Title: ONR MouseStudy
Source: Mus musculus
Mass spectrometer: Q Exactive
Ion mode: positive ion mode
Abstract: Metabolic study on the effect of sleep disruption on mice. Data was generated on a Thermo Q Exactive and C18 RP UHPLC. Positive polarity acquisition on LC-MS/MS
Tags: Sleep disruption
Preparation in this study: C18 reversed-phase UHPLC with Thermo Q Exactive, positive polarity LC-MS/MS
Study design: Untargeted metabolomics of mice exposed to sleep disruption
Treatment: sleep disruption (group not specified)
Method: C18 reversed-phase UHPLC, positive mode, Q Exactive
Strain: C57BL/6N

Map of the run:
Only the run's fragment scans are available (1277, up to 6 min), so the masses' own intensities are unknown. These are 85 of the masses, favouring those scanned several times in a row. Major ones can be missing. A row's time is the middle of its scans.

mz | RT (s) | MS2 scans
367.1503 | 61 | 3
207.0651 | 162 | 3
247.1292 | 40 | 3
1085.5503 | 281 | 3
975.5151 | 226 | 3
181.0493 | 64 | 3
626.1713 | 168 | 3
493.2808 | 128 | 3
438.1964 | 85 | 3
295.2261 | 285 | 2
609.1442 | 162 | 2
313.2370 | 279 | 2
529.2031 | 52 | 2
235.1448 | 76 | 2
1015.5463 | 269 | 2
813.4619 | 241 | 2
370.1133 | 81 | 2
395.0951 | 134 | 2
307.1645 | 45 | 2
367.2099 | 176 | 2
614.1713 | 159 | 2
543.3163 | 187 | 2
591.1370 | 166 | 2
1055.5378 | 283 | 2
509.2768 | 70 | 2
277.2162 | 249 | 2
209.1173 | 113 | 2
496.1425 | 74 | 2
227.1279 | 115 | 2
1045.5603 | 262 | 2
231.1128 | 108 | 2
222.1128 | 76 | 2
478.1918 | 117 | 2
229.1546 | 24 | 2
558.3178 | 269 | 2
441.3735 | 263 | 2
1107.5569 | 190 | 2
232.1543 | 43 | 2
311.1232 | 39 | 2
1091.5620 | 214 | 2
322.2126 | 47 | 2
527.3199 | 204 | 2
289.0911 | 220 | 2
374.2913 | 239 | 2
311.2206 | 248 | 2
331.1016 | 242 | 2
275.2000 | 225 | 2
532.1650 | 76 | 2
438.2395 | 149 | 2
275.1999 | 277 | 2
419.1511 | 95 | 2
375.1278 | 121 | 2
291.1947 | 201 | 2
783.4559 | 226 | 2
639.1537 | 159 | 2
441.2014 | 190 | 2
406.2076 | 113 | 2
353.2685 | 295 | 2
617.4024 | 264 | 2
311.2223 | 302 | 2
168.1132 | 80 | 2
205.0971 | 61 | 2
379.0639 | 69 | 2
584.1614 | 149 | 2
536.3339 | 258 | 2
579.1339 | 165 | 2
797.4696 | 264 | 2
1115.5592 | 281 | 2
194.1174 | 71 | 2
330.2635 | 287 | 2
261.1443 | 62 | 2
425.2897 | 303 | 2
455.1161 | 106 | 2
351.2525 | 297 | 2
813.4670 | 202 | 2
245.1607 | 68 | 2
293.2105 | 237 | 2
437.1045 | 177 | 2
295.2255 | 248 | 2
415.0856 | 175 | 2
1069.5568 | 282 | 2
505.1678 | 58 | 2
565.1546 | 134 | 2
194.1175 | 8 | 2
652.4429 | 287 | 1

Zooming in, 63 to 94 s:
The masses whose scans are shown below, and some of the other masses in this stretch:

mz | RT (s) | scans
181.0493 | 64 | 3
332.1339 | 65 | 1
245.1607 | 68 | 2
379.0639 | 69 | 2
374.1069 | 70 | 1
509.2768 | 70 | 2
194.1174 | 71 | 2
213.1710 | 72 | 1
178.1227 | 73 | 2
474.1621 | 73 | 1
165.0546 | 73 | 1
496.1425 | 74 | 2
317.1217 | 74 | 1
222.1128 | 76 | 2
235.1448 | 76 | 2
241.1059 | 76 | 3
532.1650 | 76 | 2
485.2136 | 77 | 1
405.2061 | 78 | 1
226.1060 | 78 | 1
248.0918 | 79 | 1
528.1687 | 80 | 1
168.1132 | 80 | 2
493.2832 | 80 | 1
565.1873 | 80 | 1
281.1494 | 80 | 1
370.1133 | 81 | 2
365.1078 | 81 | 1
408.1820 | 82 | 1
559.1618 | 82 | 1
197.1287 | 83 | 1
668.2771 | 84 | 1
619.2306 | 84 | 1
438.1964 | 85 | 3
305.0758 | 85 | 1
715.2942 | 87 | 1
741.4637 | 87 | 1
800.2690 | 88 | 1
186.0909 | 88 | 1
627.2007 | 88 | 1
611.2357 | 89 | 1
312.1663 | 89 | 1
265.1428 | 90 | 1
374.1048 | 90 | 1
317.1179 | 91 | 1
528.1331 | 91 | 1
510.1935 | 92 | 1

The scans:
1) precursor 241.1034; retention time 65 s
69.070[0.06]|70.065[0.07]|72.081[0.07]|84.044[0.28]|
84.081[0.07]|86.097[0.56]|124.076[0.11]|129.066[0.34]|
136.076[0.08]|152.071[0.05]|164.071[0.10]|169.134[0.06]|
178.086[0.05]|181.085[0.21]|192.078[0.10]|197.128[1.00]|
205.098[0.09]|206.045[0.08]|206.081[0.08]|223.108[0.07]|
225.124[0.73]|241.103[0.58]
Low-mass fragments fit 69.070 C5H9+.

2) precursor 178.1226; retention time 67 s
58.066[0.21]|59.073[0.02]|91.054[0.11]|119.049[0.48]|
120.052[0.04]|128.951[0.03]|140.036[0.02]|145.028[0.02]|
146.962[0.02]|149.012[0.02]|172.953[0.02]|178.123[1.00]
Assigned product ions: 119.049 C8H7O+, 91.054 C7H7+, 58.066 C3H8N+. Ion formula C11H16NO+; adduct and structure open. (p = 1.00).
Candidates for C11H16NO [M]+, with the chance of each:
  (3-formylphenyl)methyl-trimethylazanium, C[N+](C)(C)Cc1cccc(C=O)c1 0.18
  (2-formylphenyl)methyl-trimethylazanium, C[N+](C)(C)Cc1ccccc1C=O 0.18
  trimethyl(phenacyl)azanium, C[N+](C)(C)CC(=O)c1ccccc1 0.16
  (4-formylphenyl)methyl-trimethylazanium, C[N+](C)(C)Cc1ccc(C=O)cc1 0.04
  none of these 0.44

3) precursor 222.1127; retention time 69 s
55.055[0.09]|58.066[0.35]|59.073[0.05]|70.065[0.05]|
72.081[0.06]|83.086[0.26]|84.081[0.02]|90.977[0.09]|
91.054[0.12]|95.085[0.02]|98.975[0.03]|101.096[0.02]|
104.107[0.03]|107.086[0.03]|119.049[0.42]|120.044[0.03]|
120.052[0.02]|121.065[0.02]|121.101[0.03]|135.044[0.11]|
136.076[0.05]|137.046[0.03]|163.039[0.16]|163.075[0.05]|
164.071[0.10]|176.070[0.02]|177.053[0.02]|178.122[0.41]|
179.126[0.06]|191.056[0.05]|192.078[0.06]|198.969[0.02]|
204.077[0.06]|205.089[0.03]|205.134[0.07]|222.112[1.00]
Ion formula C12H16NO3+; adduct and structure open. (p = 1.00).
Candidates for C12H16NO3 [M]+, with the chance of each:
  C[N+](C)(C)CC(=O)c1ccc(C(=O)O)cc1 (in silico) 0.09
  C[N+](C)(C)C(C(=O)O)C(=O)c1ccccc1 (in silico) 0.07
  none of these 0.84

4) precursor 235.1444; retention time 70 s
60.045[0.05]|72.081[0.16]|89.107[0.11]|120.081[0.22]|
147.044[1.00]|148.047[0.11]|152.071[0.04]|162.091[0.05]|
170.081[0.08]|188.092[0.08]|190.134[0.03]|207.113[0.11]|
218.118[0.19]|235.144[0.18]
Likely Coumaroyl putrescin, NCCCCNC(=O)C=Cc1ccc(O)cc1 (C13H18N2O2, [M+H]+). (p = 0.85). Likely class: Cinnamic acids and derivatives.
Candidates for C13H18N2O2 [M+H]+, with the chance of each:
  Coumaroyl putrescin, NCCCCNC(=O)C=Cc1ccc(O)cc1 0.85
  none of these 0.15

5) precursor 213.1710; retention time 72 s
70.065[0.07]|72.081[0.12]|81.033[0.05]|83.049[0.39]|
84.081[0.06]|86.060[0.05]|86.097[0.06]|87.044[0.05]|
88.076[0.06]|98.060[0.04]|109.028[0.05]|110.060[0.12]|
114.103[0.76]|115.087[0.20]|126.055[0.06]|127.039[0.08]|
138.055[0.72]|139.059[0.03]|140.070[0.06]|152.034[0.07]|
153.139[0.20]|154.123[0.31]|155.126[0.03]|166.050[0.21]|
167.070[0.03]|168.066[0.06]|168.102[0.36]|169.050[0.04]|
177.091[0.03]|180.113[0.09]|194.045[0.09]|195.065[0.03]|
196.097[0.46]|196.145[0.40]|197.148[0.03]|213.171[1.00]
Assigned ions: 196.145 C10H18N3O+, 154.123 C9H16NO+, 153.139 C9H17N2+, 115.087 C5H11N2O+, 114.103 C5H12N3+, 83.049 C5H7O+. Tentative composition C10H21N4O+. (p = 0.54).
Candidates for C10H20N4O [M+H]+, with the chance of each:
  CC(C)=CC(=O)NCCCCNC(=N)N (in silico) 0.07
  CCC=CC(=O)NCCCCNC(=N)N (in silico) 0.03
  CC=C(C)C(=O)NCCCCNC(=N)N (in silico) 0.03
  none of these 0.87

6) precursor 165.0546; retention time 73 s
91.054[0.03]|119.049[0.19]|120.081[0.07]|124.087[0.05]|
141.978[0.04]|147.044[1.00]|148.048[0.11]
Assigned product ions: 147.044 C9H7O2+, 119.049 C8H7O+. Ion formula C9H9O3+; adduct and structure open. (p = 1.00) Likely class: Cinnamic acids and derivatives.

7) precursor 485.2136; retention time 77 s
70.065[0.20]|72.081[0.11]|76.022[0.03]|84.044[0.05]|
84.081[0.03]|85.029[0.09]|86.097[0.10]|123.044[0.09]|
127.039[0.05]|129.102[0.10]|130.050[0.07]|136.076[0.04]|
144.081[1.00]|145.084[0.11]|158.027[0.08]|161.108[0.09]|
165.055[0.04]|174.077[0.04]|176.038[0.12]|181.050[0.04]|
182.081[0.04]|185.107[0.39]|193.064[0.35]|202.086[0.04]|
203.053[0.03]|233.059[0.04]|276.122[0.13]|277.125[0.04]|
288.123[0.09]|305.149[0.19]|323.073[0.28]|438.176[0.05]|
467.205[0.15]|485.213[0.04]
Formula candidates: C23H29N6O6+, score 0.16. Precursor loses H2O to 467.205, C6H12O6 to 305.149. Low-mass fragments fit 144.081 C10H10N+, 86.097 C5H12N+, 85.029 C4H5O2+, 72.081 C4H10N+, 70.065 C4H8N+.

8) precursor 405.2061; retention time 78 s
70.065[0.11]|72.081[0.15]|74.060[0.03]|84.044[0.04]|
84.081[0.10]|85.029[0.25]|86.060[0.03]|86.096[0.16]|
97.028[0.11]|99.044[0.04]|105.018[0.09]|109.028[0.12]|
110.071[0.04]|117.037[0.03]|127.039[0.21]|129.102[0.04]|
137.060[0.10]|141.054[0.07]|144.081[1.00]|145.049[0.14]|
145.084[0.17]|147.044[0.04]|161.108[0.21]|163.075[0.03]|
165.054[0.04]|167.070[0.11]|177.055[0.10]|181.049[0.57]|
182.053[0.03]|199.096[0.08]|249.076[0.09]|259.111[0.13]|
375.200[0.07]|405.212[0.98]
Low-mass fragments fit 161.108 C10H13N2+, 144.081 C10H10N+, 127.039 C6H7O3+, 86.096 C5H12N+, 85.029 C4H5O2+.

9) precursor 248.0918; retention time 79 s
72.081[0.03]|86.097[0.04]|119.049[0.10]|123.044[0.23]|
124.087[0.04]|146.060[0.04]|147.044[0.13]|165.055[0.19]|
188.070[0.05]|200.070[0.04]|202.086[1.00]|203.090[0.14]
Peaks explained: 202.086 C12H12NO2+, 188.070 C11H10NO2+, 165.055 C9H9O3+, 147.044 C9H7O2+, 123.044 C7H7O2+, 119.049 C8H7O+. C13H14NO4+; most likely C13H13NO4 as [M+H]+. No structure assigned. (p = 0.84).
Candidates for C13H13NO4 [M+H]+, with the chance of each:
  2-(but-2-ynoylamino)-3-(4-hydroxyphenyl)propanoic acid, CC#CC(=O)NC(Cc1ccc(O)cc1)C(=O)O 0.40
  none of these 0.60

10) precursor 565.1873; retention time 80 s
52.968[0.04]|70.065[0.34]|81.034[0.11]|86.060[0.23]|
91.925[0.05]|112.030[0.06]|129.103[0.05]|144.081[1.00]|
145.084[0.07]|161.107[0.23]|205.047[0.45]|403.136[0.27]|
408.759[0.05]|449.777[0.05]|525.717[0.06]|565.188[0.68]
Precursor loses C6H10O5 to 403.136. Low-mass fragments fit 161.107 C10H13N2+, 144.081 C10H10N+, 86.060 C4H8NO+, 81.034 C5H5O+, 70.065 C4H8N+.

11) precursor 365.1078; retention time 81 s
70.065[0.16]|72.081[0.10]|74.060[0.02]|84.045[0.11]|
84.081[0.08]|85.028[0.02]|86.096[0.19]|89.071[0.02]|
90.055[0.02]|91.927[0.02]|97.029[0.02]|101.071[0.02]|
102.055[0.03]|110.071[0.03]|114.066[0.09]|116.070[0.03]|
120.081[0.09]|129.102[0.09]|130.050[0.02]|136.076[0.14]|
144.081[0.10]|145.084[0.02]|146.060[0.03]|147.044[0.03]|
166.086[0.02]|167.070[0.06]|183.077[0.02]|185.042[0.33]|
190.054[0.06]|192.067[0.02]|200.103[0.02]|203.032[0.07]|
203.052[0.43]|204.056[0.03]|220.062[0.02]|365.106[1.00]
Low-mass fragments fit 144.081 C10H10N+, 86.096 C5H12N+, 84.045 C4H6NO+, 72.081 C4H10N+, 70.065 C4H8N+.

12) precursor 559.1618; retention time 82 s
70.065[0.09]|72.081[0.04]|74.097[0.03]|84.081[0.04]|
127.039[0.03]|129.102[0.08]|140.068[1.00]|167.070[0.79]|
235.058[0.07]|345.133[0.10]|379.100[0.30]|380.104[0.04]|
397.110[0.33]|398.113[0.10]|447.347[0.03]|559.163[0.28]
Precursor loses C6H10O5 to 397.110, C6H12O6 to 379.100. Low-mass fragments fit 70.065 C4H8N+.

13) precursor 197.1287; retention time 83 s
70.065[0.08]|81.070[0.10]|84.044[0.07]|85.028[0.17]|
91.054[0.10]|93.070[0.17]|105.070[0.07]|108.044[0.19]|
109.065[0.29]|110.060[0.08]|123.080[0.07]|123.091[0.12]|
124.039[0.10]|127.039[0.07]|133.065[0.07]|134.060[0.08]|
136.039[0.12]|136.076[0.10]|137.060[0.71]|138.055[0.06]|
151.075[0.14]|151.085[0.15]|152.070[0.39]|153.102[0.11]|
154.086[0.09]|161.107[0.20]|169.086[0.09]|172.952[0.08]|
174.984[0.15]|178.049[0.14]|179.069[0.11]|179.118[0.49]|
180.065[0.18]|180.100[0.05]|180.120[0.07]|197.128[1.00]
Fragment formulas: 179.118 C10H15N2O+, 152.070 C8H10NO2+, 137.060 C8H9O2+. Tentative composition C10H17N2O2+. (p = 0.71)

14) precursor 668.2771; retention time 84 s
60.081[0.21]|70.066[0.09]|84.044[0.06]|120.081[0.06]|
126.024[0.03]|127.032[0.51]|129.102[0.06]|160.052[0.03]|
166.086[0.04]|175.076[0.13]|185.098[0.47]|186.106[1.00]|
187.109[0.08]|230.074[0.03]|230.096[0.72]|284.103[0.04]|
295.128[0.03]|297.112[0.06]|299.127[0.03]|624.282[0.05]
Low-mass fragments fit 120.081 C8H10N+, 84.044 C4H6NO+, 70.066 C4H8N+, 60.081 C3H10N+.

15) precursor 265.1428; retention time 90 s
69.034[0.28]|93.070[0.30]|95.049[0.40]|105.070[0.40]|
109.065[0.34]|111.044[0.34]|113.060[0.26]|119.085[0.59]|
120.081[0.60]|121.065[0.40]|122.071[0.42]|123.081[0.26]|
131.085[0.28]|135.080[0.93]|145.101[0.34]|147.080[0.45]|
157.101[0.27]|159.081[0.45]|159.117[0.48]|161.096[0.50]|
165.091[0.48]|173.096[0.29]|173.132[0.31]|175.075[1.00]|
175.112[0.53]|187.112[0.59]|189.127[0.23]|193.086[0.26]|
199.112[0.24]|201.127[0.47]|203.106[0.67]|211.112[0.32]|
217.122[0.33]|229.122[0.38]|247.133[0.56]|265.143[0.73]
Level 4: C15H21O4+.

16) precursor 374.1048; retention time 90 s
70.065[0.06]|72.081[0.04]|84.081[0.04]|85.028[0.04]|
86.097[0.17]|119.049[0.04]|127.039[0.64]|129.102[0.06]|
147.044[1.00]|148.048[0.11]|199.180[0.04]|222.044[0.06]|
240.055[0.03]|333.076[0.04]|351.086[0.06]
Low-mass fragments fit 86.097 C5H12N+, 70.065 C4H8N+.

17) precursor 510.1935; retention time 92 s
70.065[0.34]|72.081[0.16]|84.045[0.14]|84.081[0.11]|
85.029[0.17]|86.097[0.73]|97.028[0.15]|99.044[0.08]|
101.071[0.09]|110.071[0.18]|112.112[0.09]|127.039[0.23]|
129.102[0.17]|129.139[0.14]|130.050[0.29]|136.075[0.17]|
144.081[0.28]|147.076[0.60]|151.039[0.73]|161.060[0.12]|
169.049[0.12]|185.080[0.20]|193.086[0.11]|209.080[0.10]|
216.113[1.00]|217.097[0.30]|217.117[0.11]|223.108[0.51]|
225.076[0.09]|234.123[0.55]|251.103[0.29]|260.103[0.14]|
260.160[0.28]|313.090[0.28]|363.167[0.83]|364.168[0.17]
Formula candidates: C19H32N3O13+, score 0.11. Low-mass fragments fit 147.076 C5H11N2O3+, 144.081 C10H10N+, 130.050 C5H8NO3+, 86.097 C5H12N+, 70.065 C4H8N+.

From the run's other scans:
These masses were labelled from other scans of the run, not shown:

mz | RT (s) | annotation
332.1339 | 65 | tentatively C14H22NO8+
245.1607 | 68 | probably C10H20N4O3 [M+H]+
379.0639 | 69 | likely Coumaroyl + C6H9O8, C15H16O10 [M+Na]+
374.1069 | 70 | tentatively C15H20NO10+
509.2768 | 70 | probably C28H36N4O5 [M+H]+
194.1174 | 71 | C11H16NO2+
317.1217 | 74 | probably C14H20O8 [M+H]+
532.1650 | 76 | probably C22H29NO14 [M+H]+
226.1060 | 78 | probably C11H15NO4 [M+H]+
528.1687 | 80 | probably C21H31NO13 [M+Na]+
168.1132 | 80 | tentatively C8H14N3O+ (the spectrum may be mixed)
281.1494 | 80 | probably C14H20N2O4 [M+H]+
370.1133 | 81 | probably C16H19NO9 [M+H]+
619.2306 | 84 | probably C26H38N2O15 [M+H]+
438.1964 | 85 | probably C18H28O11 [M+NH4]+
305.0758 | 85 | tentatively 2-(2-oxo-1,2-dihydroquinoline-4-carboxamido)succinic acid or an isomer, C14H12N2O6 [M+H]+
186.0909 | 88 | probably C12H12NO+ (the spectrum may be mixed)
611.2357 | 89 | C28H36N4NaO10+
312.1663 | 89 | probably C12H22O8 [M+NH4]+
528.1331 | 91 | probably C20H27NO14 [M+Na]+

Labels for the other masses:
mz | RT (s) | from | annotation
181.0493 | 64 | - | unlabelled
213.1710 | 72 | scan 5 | tentatively C10H21N4O+
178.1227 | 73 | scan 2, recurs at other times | C11H16NO+ (perhaps background, or a peak's tail)
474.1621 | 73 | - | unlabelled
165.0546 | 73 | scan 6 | C9H9O3+
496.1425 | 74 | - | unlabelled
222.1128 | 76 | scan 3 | C12H16NO3+
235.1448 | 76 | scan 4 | likely Coumaroyl putrescin, C13H18N2O2 [M+H]+
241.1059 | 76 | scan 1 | unlabelled
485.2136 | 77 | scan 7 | unlabelled
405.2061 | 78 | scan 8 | unlabelled
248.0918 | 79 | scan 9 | probably C13H13NO4 [M+H]+
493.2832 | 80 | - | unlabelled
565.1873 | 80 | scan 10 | unlabelled
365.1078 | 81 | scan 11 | unlabelled
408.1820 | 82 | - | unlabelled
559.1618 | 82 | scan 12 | unlabelled
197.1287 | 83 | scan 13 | tentatively C10H17N2O2+
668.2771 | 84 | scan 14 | unlabelled
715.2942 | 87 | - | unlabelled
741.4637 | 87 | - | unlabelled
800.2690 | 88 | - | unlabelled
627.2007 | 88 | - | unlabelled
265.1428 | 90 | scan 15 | C15H21O4+
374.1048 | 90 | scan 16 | unlabelled
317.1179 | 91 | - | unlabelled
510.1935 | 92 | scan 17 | unlabelled